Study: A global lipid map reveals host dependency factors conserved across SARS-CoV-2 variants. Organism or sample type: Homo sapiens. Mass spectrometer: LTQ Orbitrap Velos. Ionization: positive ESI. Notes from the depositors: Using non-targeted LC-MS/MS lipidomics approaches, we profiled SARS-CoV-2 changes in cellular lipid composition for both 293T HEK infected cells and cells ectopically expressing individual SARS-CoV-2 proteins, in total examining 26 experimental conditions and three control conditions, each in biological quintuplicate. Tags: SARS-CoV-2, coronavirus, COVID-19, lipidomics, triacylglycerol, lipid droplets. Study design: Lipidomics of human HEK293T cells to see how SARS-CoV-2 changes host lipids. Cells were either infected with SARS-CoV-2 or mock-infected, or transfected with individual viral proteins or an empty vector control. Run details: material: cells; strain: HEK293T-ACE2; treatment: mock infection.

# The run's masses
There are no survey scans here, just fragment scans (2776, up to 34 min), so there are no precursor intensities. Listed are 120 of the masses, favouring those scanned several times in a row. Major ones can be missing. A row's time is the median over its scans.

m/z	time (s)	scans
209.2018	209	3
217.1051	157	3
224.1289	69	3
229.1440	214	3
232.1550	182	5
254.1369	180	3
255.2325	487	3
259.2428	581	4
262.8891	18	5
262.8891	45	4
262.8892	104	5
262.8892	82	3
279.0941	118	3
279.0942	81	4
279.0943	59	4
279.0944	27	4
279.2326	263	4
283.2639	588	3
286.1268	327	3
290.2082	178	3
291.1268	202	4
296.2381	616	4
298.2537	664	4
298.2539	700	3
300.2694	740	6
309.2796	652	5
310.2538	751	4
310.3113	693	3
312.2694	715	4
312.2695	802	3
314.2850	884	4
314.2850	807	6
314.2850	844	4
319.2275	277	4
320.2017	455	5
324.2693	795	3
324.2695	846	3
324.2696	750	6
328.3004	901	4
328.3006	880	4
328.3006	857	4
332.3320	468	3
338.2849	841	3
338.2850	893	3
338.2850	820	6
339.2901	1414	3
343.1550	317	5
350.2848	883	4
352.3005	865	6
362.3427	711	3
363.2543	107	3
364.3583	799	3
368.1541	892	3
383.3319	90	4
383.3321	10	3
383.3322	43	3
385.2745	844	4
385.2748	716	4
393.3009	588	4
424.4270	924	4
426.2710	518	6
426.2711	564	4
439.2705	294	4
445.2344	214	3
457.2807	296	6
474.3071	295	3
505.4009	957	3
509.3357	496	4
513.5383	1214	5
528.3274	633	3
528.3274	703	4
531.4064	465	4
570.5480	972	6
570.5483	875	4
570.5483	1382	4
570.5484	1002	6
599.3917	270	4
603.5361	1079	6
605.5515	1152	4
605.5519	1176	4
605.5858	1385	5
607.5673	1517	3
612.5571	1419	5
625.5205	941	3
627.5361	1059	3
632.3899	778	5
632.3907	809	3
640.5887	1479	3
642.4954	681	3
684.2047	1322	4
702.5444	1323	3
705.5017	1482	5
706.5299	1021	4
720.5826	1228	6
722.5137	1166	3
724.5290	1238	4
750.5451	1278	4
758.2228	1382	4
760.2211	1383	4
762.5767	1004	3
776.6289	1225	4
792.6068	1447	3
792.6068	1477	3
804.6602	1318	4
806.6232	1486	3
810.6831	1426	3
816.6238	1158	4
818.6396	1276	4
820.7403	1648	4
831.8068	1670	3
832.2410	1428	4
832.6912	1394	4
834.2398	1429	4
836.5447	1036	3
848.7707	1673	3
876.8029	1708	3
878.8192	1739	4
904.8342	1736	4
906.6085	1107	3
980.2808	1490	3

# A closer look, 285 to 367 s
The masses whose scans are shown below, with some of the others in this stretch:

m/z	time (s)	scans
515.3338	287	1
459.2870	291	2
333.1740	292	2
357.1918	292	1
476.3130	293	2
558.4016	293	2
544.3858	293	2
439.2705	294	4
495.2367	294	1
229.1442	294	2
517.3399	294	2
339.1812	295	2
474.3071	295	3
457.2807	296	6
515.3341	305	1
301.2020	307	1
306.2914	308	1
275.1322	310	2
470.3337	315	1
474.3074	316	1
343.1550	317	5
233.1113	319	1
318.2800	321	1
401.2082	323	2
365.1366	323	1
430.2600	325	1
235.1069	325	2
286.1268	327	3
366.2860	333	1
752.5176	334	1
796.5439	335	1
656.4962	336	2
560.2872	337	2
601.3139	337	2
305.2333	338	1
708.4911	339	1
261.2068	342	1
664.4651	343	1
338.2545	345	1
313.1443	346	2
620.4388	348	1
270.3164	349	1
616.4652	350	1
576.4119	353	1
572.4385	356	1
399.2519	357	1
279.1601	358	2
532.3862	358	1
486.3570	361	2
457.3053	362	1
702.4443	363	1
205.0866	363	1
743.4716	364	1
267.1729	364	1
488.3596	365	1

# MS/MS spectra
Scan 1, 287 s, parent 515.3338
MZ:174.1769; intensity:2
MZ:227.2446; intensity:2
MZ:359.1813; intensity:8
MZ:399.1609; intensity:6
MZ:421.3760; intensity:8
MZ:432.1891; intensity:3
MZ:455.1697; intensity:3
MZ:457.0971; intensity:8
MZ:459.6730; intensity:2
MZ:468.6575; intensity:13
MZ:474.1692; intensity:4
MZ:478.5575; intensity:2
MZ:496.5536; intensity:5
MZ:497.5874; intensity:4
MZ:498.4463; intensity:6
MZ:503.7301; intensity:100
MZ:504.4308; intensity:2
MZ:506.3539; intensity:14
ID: Composition C26H47N2O8+; not identified further. This ion alone may not settle the call. Much of the strong signal is not assigned to this ion.

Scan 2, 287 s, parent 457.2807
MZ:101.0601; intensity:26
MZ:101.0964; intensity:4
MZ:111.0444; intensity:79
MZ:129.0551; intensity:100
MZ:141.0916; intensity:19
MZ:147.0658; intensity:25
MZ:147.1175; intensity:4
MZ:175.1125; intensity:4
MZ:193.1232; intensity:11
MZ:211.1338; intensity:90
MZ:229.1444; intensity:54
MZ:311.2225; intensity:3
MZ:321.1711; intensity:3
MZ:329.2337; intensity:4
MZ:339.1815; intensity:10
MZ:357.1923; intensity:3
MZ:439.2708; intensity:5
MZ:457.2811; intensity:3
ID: Fragment formulas: 229.1444 C12H21O4+, 211.1338 C12H19O3+, 129.0551 C6H9O3+, 111.0444 C6H7O2+. Tentative composition C24H41O8+.

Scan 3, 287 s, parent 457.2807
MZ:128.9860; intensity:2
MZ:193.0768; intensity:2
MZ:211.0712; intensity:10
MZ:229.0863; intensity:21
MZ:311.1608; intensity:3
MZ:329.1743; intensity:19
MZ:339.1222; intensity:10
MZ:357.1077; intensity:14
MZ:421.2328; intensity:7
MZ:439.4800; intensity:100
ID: Tentative composition C24H41O8+. This scan alone may not settle the call. Much of the strong signal is not assigned to this ion.

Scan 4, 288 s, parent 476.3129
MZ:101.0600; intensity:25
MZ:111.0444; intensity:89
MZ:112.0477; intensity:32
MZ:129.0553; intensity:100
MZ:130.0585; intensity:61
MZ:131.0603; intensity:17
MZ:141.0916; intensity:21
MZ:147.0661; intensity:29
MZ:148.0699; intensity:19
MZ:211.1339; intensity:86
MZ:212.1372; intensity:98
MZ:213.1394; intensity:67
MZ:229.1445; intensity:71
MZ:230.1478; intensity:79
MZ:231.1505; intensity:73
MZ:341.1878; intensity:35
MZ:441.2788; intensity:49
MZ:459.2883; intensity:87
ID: Tentative composition C24H44NO8+. The selected precursor is its M+2 isotope peak.

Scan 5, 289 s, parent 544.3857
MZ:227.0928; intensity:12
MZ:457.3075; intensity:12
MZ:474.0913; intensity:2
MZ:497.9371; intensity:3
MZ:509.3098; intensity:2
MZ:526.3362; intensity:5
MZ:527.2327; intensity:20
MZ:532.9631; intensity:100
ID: Tentative composition C29H54NO8+. This scan alone may not settle the call. Much of the strong signal is not assigned to this ion.

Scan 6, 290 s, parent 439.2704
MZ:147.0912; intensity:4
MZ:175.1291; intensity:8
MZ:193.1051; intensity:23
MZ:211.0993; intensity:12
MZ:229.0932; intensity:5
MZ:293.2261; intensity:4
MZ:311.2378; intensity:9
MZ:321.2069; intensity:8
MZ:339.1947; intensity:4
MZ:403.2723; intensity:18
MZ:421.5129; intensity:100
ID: Composition C24H39O7+; not identified further. This scan alone may not settle the call. Much of the strong signal is not assigned to this ion.

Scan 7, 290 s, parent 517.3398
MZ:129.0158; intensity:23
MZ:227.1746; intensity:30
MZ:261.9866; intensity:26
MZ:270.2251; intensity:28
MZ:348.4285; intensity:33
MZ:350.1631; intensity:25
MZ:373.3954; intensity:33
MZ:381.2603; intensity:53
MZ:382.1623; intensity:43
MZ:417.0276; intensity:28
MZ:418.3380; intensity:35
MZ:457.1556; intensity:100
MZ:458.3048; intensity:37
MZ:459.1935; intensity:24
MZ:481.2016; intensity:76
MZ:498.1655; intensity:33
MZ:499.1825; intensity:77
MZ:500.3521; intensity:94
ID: Tentative composition C28H45N4O5+. This scan alone may not settle the call. Much of the strong signal is not assigned to this ion.

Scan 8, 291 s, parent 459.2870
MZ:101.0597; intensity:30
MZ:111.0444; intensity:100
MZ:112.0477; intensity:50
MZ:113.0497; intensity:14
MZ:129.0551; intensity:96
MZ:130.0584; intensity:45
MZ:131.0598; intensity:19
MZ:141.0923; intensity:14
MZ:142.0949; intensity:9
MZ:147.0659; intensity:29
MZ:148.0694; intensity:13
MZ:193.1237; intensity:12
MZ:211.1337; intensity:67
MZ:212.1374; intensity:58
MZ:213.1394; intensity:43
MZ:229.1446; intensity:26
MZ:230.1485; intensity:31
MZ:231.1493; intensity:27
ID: Tentative composition C24H41O8+. The selected precursor is its M+2 isotope peak.

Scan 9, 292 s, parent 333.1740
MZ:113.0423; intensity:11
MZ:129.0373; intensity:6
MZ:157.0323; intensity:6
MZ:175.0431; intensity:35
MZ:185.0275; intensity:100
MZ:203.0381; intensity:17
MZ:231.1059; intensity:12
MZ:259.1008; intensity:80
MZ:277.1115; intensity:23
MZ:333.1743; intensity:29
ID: Mass differences fit C4H8 to 277.1115. Tentative formulas, best first: C16H29O5S+, score 0.16. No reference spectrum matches.

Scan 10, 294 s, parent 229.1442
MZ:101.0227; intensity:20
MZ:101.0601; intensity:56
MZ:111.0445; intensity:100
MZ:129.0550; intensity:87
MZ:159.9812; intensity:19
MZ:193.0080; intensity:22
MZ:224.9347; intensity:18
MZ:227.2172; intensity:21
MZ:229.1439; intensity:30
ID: Fragments: 129.0550 C6H9O3+, 111.0445 C6H7O2+, 101.0601 C5H9O2+. Composition C12H21O4+; not identified further. May be an in-source fragment.

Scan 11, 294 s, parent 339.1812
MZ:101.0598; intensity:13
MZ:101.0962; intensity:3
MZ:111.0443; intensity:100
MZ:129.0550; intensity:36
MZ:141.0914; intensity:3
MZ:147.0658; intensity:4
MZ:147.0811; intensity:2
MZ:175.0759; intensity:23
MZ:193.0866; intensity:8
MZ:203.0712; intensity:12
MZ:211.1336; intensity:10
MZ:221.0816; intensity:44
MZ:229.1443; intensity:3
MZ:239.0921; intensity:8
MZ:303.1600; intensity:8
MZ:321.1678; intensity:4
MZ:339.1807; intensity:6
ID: Assigned ions: 221.0816 C12H13O4+, 129.0550 C6H9O3+, 111.0443 C6H7O2+. Tentative composition C18H27O6+.

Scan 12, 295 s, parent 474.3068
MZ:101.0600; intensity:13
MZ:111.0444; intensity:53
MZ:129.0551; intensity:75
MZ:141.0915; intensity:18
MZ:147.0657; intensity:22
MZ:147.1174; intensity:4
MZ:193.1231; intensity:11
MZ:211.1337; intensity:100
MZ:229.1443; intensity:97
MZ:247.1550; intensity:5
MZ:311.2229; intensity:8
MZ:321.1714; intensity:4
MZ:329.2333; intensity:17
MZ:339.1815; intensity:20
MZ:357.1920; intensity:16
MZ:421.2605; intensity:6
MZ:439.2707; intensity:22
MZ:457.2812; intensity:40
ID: Assigned product ions: 229.1443 C12H21O4+, 211.1337 C12H19O3+, 129.0551 C6H9O3+, 111.0444 C6H7O2+. Composition C24H44NO8+; not identified further.

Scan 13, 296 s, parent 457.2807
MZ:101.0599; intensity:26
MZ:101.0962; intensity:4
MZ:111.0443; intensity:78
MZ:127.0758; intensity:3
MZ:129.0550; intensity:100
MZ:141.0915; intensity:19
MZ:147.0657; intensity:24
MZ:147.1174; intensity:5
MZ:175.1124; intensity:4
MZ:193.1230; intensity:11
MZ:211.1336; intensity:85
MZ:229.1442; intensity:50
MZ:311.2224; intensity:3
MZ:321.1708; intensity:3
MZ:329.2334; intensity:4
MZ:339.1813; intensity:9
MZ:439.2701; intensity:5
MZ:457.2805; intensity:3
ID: Fragment formulas: 229.1442 C12H21O4+, 211.1336 C12H19O3+, 147.0657 C6H11O4+, 129.0550 C6H9O3+, 111.0443 C6H7O2+, 101.0599 C5H9O2+. Tentative composition C24H41O8+.

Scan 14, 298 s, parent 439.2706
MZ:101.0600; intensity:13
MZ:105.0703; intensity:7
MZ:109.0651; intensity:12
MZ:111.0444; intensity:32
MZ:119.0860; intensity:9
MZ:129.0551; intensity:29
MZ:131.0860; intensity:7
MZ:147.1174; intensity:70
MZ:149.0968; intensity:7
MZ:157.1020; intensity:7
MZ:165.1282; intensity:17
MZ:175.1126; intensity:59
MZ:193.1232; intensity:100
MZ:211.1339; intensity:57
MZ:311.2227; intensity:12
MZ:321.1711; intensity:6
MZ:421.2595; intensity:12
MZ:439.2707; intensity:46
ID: Peaks explained: 211.1339 C12H19O3+, 193.1232 C12H17O2+, 175.1126 C12H15O+, 147.1174 C11H15+. Composition C24H39O7+; not identified further.

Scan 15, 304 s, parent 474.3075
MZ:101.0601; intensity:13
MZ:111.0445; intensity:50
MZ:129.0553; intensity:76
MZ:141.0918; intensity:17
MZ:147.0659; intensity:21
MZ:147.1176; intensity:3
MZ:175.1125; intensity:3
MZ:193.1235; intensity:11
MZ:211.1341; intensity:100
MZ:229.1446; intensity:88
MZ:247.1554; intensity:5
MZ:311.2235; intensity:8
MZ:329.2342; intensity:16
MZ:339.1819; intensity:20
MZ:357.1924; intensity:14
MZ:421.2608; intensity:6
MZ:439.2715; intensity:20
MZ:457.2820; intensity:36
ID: Composition C24H44NO8+; not identified further.

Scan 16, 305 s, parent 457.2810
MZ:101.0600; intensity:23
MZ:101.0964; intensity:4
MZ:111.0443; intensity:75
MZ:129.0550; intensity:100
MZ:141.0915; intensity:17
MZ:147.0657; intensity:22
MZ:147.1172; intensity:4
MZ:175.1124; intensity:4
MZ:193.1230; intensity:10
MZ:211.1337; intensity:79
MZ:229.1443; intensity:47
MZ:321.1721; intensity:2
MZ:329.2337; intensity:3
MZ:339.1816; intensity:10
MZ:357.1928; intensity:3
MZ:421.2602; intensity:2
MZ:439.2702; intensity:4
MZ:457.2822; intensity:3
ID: Assigned product ions: 211.1337 C12H19O3+, 129.0550 C6H9O3+. Tentative composition C24H41O8+.

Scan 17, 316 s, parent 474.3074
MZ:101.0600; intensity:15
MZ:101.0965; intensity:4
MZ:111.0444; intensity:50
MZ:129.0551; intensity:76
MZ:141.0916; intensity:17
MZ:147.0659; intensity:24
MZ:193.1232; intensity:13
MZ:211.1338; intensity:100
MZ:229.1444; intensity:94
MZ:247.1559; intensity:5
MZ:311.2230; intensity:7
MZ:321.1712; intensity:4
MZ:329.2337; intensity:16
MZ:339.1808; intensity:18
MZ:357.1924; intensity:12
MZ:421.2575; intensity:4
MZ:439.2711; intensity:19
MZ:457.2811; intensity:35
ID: Fragment formulas: 229.1444 C12H21O4+, 211.1338 C12H19O3+. Composition C24H44NO8+; not identified further.

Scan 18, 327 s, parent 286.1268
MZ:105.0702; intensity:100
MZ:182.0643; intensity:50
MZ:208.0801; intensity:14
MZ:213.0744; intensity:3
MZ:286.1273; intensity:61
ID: Fragments: 208.0801 C11H14NOS+, 182.0643 C9H12NOS+, 105.0702 C8H9+. Likely formula C17H19NOS ([M+H]+, ion C17H20NOS+). Class: Benzene and substituted derivatives.

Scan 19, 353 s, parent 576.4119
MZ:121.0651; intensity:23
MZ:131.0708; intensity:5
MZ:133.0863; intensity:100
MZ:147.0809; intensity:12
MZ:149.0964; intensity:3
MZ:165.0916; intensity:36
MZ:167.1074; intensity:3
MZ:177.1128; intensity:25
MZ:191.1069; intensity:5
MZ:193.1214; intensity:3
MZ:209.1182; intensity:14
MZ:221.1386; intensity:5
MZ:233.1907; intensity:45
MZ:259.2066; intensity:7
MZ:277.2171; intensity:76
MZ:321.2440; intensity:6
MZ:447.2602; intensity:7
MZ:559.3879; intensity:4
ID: Assigned ions: 277.2171 C18H29O2+, 233.1907 C16H25O+, 165.0916 C10H13O2+, 133.0863 C6H13O3+. [M+NH4]+ of C30H54O9; best candidate, uncertain: Anapoe-X-114, CC(C)(C)CC(C)(C)c1ccc(OCCOCCOCCOCCOCCOCCOCCOCCO)cc1.
Chance of each structure for C30H54O9 [M+NH4]+: Anapoe-X-114, CC(C)(C)CC(C)(C)c1ccc(OCCOCCOCCOCCOCCOCCOCCOCCO)cc1: 0.61; none of these: 0.39

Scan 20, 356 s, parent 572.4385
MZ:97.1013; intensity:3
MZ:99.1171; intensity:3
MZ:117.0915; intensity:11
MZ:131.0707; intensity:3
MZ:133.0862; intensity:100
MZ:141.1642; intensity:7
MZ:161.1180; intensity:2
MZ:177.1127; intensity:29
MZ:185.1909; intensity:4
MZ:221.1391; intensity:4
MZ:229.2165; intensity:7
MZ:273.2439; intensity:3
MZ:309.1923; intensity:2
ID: Fragments: 177.1127 C8H17O4+, 133.0862 C6H13O3+. Tentatively CCCCCCCCCCOCCOCCOCCOCCOCCOCCOCCOCCOCCO or a related isomer (C28H58O10, [M+NH4]+). Class: Organooxygen compounds.

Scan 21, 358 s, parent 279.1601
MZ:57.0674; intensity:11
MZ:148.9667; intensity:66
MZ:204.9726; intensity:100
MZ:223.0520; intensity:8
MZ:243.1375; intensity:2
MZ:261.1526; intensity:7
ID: Composition C16H23O4+; not identified further. This scan alone may not settle the call. Much of the strong signal is not assigned to this ion.

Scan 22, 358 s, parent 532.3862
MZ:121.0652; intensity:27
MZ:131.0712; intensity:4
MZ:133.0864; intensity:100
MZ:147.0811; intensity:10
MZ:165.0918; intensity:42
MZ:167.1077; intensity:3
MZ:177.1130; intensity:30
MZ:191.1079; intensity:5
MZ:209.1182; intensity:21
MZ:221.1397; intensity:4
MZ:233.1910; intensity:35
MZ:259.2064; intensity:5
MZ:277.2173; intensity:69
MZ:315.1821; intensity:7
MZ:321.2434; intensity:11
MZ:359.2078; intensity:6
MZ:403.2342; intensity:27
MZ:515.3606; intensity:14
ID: Mass differences fit NH3 to 515.3606. Likely CC(C)(C)CC(C)(C)c1ccc(OCCOCCOCCOCCOCCOCCOCCO)cc1 (C28H50O8, [M+NH4]+). Class: Benzene and substituted derivatives.
Chance of each structure for C28H50O8 [M+NH4]+: CC(C)(C)CC(C)(C)c1ccc(OCCOCCOCCOCCOCCOCCOCCO)cc1: 0.74; none of these: 0.26

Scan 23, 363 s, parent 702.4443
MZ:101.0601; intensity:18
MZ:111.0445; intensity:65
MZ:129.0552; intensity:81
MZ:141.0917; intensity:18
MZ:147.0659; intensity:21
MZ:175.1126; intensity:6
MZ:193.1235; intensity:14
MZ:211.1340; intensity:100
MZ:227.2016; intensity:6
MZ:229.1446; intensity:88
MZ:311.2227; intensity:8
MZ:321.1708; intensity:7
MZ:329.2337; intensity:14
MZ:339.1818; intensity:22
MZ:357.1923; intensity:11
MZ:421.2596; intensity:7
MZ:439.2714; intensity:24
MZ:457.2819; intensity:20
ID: Fragments: 229.1446 C12H21O4+, 211.1340 C12H19O3+, 129.0552 C6H9O3+. Likely formula C36H60O12 ([M+NH4]+, ion C36H64NO12+).

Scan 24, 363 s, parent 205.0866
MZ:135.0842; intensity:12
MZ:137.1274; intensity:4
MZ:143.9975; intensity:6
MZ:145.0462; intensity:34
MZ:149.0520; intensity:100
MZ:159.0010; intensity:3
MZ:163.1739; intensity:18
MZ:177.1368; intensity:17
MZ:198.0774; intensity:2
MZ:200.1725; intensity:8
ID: Composition C12H13O3+; not identified further. May be an in-source fragment. Much of the strong signal is not assigned to this ion.

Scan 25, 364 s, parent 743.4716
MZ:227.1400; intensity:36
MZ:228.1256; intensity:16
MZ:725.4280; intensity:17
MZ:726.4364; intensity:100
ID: Tentative composition C38H67N2O12+. This ion alone may not settle the call.

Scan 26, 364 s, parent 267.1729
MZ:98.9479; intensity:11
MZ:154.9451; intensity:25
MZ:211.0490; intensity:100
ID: Tentative composition C12H28O4P+. This scan alone may not settle the call. Much of the strong signal is not assigned to this ion.

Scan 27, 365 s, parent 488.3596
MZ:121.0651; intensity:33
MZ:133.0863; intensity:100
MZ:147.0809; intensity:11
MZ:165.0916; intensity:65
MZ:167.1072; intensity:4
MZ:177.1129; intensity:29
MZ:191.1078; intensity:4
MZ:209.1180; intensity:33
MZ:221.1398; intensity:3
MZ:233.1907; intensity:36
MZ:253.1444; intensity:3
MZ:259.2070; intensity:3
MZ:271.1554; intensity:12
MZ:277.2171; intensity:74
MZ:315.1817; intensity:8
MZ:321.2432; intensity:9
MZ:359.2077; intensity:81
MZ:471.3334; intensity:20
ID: Mass differences fit NH3 to 471.3334. Peaks explained: 359.2077 C18H31O7+, 233.1907 C16H25O+, 209.1180 C12H17O3+, 165.0916 C10H13O2+. Likely CC(C)(C)CC(C)(C)c1ccc(OCCOCCOCCOCCOCCOCCO)cc1 (C26H46O7, [M+NH4]+). Class: Benzene and substituted derivatives.
Chance of each structure for C26H46O7 [M+NH4]+: CC(C)(C)CC(C)(C)c1ccc(OCCOCCOCCOCCOCCOCCO)cc1: 0.73; none of these: 0.27

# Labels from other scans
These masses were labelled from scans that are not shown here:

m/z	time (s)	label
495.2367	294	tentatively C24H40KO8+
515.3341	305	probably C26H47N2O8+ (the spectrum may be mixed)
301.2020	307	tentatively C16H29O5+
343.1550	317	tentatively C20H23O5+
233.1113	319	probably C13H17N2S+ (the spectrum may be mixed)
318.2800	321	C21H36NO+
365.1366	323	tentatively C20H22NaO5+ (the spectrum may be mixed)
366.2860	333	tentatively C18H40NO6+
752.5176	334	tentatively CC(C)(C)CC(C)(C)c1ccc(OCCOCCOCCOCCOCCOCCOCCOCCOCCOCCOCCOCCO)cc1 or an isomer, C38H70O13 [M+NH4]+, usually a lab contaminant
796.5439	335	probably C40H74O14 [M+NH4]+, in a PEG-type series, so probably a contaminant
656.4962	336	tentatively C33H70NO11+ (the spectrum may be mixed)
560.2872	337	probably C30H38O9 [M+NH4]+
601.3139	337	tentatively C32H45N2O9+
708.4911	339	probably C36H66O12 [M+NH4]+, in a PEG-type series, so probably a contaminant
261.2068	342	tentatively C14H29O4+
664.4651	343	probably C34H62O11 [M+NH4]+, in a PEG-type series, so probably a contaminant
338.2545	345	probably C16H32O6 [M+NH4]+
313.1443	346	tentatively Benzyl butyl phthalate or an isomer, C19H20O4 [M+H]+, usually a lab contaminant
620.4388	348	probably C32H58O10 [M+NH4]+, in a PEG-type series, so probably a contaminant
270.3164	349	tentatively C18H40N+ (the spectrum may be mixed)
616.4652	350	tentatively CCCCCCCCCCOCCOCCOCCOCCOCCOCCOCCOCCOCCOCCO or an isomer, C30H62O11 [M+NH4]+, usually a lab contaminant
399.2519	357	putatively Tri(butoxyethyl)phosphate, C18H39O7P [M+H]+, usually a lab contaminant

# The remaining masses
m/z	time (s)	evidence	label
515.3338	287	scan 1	probably C26H47N2O8+ (the spectrum may be mixed)
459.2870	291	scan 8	perhaps an isotope peak of C24H41O8+
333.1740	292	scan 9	unknown
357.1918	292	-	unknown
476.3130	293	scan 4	perhaps an isotope peak of C24H44NO8+
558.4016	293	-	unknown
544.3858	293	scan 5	tentatively C29H54NO8+ (the spectrum may be mixed)
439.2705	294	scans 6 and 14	probably C24H39O7+ (the spectrum may be mixed)
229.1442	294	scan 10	C12H21O4+
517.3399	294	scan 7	tentatively C28H45N4O5+ (the spectrum may be mixed)
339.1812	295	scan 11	tentatively C18H27O6+
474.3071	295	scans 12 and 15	C24H44NO8+
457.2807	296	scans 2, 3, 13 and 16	tentatively C24H41O8+
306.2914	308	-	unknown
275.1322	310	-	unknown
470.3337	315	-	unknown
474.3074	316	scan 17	C24H44NO8+
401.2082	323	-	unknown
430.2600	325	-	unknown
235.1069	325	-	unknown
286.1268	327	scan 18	probably C17H19NOS [M+H]+
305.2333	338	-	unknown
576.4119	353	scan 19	tentatively Anapoe-X-114, C30H54O9 [M+NH4]+, usually a lab contaminant
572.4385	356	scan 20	tentatively CCCCCCCCCCOCCOCCOCCOCCOCCOCCOCCOCCOCCO or an isomer, C28H58O10 [M+NH4]+, usually a lab contaminant
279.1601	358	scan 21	probably C16H23O4+ (the spectrum may be mixed)
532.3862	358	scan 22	likely CC(C)(C)CC(C)(C)c1ccc(OCCOCCOCCOCCOCCOCCOCCO)cc1, C28H50O8 [M+NH4]+, usually a lab contaminant
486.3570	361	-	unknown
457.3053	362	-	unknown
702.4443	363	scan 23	probably C36H60O12 [M+NH4]+
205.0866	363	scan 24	probably C12H13O3+ (the spectrum may be mixed)
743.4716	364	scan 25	tentatively C38H67N2O12+
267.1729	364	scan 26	tentatively C12H28O4P+ (the spectrum may be mixed)
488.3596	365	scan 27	likely CC(C)(C)CC(C)(C)c1ccc(OCCOCCOCCOCCOCCOCCO)cc1, C26H46O7 [M+NH4]+, usually a lab contaminant